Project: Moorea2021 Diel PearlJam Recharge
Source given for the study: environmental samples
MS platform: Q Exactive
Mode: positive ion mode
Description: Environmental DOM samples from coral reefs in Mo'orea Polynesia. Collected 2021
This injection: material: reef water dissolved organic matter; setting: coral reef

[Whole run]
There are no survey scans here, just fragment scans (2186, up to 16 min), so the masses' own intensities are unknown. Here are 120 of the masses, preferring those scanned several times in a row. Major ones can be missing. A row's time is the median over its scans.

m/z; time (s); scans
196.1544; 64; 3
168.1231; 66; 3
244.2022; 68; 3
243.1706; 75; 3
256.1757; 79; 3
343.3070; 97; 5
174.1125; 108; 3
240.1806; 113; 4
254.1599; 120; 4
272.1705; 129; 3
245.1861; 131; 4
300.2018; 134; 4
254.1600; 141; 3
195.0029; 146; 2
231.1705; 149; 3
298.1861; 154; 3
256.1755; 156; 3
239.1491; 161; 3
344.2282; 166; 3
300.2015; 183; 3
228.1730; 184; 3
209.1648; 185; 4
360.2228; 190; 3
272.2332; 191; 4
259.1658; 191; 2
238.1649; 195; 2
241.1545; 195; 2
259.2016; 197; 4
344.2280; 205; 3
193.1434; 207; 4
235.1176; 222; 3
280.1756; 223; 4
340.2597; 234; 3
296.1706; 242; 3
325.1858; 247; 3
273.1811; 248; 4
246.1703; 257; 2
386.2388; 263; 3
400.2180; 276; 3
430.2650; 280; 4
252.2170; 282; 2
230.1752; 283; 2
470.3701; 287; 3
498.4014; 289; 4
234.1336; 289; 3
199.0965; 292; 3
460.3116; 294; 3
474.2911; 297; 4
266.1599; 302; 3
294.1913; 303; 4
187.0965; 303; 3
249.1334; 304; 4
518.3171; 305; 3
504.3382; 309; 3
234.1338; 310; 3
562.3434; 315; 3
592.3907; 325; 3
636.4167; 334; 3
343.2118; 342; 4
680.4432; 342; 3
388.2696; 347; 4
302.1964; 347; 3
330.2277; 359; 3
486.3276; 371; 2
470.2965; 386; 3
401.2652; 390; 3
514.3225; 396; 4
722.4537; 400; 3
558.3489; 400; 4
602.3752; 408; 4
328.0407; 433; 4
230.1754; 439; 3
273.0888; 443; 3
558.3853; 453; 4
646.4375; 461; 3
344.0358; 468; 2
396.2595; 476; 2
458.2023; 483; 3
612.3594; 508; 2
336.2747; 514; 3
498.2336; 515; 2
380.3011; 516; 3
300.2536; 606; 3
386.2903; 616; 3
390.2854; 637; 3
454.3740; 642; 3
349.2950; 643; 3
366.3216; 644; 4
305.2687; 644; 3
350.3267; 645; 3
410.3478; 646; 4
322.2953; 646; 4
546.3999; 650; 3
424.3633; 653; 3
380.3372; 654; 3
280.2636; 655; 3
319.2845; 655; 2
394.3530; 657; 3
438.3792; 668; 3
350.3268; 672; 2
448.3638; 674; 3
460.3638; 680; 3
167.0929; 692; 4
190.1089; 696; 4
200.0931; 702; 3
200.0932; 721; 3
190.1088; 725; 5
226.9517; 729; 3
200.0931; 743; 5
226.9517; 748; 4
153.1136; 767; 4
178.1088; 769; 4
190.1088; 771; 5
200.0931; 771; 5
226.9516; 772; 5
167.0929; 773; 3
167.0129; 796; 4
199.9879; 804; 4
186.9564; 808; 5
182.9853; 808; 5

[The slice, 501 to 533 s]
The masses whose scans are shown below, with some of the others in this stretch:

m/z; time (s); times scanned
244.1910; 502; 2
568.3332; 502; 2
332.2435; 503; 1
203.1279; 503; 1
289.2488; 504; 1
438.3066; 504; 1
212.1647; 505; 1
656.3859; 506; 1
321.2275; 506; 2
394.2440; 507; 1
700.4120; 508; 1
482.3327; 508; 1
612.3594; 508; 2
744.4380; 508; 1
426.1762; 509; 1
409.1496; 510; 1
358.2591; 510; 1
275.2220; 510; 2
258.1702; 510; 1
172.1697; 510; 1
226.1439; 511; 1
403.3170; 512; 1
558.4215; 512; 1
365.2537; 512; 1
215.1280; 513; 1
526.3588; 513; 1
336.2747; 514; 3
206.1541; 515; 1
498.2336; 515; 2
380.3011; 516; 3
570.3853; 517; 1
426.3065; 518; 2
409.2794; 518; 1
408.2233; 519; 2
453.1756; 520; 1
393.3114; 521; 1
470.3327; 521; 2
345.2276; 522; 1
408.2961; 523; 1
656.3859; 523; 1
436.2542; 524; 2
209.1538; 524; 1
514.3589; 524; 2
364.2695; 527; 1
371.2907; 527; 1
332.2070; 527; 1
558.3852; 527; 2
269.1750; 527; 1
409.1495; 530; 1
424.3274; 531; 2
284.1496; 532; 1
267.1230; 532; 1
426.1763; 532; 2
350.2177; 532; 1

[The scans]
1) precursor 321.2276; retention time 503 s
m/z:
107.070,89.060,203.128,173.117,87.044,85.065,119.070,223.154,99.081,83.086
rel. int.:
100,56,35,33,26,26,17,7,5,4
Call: Ion C16H33O6+, likely [M+H]+ of C16H32O6; structure open.

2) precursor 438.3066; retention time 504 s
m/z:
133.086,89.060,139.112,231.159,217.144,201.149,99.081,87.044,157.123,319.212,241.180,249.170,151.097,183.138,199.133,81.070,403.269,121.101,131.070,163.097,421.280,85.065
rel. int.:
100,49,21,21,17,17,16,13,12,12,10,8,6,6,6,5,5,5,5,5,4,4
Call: Fragment formulas: 231.159 C12H23O4+, 139.112 C9H15O+, 133.086 C6H13O3+, 89.060 C4H9O2+. Ion C21H44NO8+, likely [M+NH4]+ of C21H40O8; structure open.

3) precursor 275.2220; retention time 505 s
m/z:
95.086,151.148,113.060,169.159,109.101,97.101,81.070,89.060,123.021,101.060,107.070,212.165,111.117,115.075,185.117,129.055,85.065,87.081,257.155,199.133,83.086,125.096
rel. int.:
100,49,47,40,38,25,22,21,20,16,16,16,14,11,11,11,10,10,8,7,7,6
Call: Assigned product ions: 169.159 C11H21O+, 151.148 C11H19+, 113.060 C6H9O2+, 95.086 C7H11+. Ion C15H31O4+, likely [M+H]+ of C15H30O4; structure open.

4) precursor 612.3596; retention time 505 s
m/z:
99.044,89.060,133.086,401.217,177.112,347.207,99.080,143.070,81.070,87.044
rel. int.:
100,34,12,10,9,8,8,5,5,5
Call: Assigned ions: 99.044 C5H7O2+, 89.060 C4H9O2+. Ion C28H54NO13+, likely [M+NH4]+ of C28H50O13; structure open.

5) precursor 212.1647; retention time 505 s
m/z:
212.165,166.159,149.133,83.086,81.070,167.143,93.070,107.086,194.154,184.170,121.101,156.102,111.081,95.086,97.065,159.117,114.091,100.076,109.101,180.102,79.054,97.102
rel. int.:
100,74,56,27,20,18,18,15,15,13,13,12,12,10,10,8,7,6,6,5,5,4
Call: Assigned product ions: 166.159 C11H20N+, 149.133 C11H17+, 83.086 C6H11+. Composition C12H22NO2+; not identified further.

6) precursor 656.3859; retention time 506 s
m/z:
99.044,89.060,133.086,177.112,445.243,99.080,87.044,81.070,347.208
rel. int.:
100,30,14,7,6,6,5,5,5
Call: Ion C30H58NO14+, likely [M+NH4]+ of C30H54O14; structure open. Likely class: Carboxylic acids and derivatives.

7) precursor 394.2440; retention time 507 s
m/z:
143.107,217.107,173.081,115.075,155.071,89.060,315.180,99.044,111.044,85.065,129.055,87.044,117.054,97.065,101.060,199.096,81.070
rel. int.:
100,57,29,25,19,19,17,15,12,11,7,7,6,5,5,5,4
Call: Ion C18H36NO8+, likely [M+NH4]+ of C18H32O8; structure open.

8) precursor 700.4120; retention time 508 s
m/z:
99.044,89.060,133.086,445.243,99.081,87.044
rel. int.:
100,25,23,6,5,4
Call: Ion C32H62NO15+, likely [M+NH4]+ of C32H58O15; structure open.

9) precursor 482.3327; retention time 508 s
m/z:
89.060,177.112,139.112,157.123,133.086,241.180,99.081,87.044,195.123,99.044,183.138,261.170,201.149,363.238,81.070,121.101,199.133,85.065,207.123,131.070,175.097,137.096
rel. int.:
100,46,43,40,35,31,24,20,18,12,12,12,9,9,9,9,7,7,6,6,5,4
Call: Ion C23H48NO9+, likely [M+NH4]+ of C23H44O9; structure open.

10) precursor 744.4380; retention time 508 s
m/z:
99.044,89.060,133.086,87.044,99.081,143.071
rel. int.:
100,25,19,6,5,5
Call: Ion C34H66NO16+, likely [M+NH4]+ of C34H62O16; structure open.

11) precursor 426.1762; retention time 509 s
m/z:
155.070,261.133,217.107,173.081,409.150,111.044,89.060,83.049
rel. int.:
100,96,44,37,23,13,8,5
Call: Assigned product ions: 261.133 C12H21O6+, 217.107 C10H17O5+, 155.070 C8H11O3+. Ion C20H28NO9+, likely [M+NH4]+ of C20H24O9; structure open.
Structure candidates for C20H24O9 [M+NH4]+, most likely first:
O=C1CCCCC(=O)OCCOC(=O)c2ccccc2C(=O)OCCOCCO1 0.42
O=C1CCCCC(=O)OCCOC(=O)c2cccc(c2)C(=O)OCCOCCO1 0.12
not listed 0.46

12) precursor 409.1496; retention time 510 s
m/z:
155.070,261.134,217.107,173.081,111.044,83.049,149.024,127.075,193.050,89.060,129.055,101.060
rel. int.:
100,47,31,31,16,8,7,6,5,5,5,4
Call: Elutes with scan 11, and the two masses fit one molecule, C20H24O9, as [M+NH4]+ there and [M+H]+ here. That would make the ion C20H25O9+.

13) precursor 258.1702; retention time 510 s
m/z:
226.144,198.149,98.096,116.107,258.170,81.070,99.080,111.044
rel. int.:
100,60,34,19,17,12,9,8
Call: Composition C13H24NO4+; not identified further.

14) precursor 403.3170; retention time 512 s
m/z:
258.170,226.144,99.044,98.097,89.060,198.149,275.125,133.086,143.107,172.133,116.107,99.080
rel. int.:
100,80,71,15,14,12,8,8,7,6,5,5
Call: Fragments with one fitting formula: 143.107 C8H15O2+, 133.086 C6H13O3+, 99.044 C5H7O2+, 98.097 C6H12N+, 89.060 C4H9O2+. Candidate ion formulas, none certain: C21H43N2O5+, score 0.26.

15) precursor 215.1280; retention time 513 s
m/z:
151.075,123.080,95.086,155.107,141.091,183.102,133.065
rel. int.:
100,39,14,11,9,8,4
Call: Ion C11H19O4+, likely [M+H]+ of C11H18O4; structure open.
Structure candidates for C11H18O4 [M+H]+, most likely first:
COC(=O)CCC=CCCCC(=O)OC (in silico) 0.11
dimethyl 2-(4-methylpent-4-enyl)propanedioate, C=C(C)CCCC(C(=O)OC)C(=O)OC 0.09
dimethyl (Z)-3-methyloct-2-enedioate, COC(=O)C=C(C)CCCCC(=O)OC 0.04
not listed 0.76

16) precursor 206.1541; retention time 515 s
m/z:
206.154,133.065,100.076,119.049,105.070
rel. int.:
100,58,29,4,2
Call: Assigned product ions: 133.065 C9H9O+, 119.049 C8H7O+, 105.070 C8H9+, 100.076 C5H10NO+. Ion C13H20NO+, likely [M+H]+ of C13H19NO; structure open.

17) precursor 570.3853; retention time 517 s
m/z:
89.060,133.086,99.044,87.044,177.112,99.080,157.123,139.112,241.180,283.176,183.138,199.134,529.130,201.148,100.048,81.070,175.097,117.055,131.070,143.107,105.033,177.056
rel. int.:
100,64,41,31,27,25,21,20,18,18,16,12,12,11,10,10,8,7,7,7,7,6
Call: Ion C27H56NO11+, likely [M+NH4]+ of C27H52O11; structure open.

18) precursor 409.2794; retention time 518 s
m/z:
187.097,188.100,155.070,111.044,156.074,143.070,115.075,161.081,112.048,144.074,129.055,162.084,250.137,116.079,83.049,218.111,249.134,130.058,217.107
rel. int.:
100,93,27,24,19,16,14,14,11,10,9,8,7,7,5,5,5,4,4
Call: Tentative composition C20H41O8+. This ion alone may not settle the call.

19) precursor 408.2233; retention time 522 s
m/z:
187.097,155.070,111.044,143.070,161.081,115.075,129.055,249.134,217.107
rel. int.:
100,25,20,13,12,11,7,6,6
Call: Ion C18H34NO9+, likely [M+NH4]+ of C18H30O9; structure open.
Structure candidates for C18H30O9 [M+NH4]+, most likely first:
COC(=O)CCCCC(=O)OCCOCCOC(=O)CCCCC(=O)OC (in silico) 0.16
CCCC(C(=O)OC)C(=O)OCCOCCOC(=O)C(CCC)C(=O)OC 0.05
COC(=O)C(C(=O)OCCOCCOC(=O)C(C(=O)OC)C(C)C)C(C)C 0.05
not listed 0.74

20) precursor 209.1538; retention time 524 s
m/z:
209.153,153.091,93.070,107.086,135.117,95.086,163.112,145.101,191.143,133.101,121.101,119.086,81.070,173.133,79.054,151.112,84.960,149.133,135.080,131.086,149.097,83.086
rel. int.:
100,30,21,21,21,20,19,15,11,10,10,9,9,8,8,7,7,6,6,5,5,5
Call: Fragment formulas: 153.091 C9H13O2+, 107.086 C8H11+, 93.070 C7H9+. Composition C13H21O2+; not identified further.

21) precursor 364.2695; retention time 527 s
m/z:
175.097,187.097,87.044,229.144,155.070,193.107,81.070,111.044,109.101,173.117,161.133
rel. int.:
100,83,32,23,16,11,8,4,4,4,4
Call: Ion C18H38NO6+, likely [M+NH4]+ of C18H34O6; structure open.

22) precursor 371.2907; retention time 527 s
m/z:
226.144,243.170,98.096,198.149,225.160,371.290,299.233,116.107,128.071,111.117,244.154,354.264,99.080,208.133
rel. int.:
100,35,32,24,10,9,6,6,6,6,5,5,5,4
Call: Assigned product ions: 243.170 C12H23N2O3+, 226.144 C12H20NO3+, 198.149 C11H20NO2+, 98.096 C6H12N+. Composition C20H39N2O4+; not identified further.

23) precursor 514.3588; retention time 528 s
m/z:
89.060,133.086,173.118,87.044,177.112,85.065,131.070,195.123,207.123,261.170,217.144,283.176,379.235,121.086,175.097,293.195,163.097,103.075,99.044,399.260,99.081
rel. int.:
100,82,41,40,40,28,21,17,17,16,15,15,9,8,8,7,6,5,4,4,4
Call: Fragment formulas: 177.112 C8H17O4+, 173.118 C9H17O3+, 133.086 C6H13O3+, 89.060 C4H9O2+, 87.044 C4H7O2+, 85.065 C5H9O+. Ion C24H52NO10+, likely [M+NH4]+ of C24H48O10; structure open.

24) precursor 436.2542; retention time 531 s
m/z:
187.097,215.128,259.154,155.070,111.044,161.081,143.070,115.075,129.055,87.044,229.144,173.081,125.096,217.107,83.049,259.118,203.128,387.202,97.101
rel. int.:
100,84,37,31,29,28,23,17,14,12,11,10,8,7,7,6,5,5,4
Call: Ion C20H38NO9+, likely [M+NH4]+ of C20H34O9; structure open.

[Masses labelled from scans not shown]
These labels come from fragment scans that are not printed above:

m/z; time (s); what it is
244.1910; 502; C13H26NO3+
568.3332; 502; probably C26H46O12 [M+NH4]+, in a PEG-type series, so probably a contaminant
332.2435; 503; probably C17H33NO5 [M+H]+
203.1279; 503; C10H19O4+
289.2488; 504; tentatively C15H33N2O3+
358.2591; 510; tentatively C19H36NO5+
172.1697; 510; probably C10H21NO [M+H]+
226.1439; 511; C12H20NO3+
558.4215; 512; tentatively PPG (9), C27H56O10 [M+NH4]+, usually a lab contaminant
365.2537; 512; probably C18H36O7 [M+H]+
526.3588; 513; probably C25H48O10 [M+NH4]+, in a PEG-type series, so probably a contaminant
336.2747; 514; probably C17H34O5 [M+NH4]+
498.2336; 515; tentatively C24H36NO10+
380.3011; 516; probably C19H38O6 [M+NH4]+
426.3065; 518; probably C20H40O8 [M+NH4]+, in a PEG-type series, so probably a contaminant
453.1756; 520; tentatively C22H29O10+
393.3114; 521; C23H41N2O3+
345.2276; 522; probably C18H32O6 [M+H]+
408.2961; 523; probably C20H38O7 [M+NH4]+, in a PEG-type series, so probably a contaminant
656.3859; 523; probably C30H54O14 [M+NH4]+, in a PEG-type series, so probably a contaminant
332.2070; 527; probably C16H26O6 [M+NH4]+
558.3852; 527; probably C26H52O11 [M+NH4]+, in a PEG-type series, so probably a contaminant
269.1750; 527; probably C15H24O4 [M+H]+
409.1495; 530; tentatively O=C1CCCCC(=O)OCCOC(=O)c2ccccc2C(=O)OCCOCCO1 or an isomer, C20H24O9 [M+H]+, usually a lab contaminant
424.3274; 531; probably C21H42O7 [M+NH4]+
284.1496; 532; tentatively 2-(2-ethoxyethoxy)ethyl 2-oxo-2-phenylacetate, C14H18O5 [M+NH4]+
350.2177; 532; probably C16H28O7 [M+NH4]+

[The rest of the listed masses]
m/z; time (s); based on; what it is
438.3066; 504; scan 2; probably C21H40O8 [M+NH4]+, in a PEG-type series, so probably a contaminant
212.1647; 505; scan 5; C12H22NO2+
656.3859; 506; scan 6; probably C30H54O14 [M+NH4]+, in a PEG-type series, so probably a contaminant
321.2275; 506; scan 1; probably C16H32O6 [M+H]+
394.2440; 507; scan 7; probably C18H32O8 [M+NH4]+
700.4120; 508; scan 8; probably C32H58O15 [M+NH4]+, in a PEG-type series, so probably a contaminant
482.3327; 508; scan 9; probably C23H44O9 [M+NH4]+, in a PEG-type series, so probably a contaminant
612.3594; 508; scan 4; probably C28H50O13 [M+NH4]+, in a PEG-type series, so probably a contaminant
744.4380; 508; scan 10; probably C34H62O16 [M+NH4]+, in a PEG-type series, so probably a contaminant
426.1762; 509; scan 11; probably C20H24O9 [M+NH4]+
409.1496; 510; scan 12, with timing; probably [M+H]+ of the molecule that gives 426.1762 (C20H24O9)
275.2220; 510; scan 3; probably C15H30O4 [M+H]+
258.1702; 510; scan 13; C13H24NO4+
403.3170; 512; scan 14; unknown
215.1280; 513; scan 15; probably C11H18O4 [M+H]+
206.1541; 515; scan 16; probably C13H19NO [M+H]+
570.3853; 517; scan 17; probably C27H52O11 [M+NH4]+, in a PEG-type series, so probably a contaminant
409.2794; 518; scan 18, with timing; probably [M+H]+ of the molecule that gives 426.3065 (C20H40O8), in a PEG-type series, so probably a contaminant
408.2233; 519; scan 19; probably C18H30O9 [M+NH4]+
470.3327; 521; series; likely an ethoxylated polymer, one of a series with steps of C2H4O
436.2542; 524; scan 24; probably C20H34O9 [M+NH4]+, in a PEG-type series, so probably a contaminant
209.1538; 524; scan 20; C13H21O2+
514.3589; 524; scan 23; probably C24H48O10 [M+NH4]+, in a PEG-type series, so probably a contaminant
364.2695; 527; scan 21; probably C18H34O6 [M+NH4]+, in a PEG-type series, so probably a contaminant
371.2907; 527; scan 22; C20H39N2O4+
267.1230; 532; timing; probably [M+H]+ of the molecule that gives 284.1496 (C14H18O5)
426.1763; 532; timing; probably [M+NH4]+ of the molecule that gives 409.1495 (tentatively O=C1CCCCC(=O)OCCOC(=O)c2ccccc2C(=O)OCCOCCO1 or an isomer), usually a lab contaminant

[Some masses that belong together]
- At 509 s, 2 masses probably come from one molecule, C20H24O9: 426.1762 [M+NH4]+ and 409.1496 [M+H]+.
- At 518 s, 2 masses probably come from one molecule, C20H40O8, in a PEG-type series, so probably a contaminant: 426.3065 [M+NH4]+ and 409.2794 [M+H]+.
- At 530 s, 2 masses probably come from one molecule, tentatively O=C1CCCCC(=O)OCCOC(=O)c2ccccc2C(=O)OCCOCCO1 or an isomer (C20H24O9), usually a lab contaminant: 409.1495 [M+H]+ and 426.1763 [M+NH4]+.
- At 532 s, 2 masses probably come from one molecule, tentatively 2-(2-ethoxyethoxy)ethyl 2-oxo-2-phenylacetate (C14H18O5): 284.1496 [M+NH4]+ and 267.1230 [M+H]+.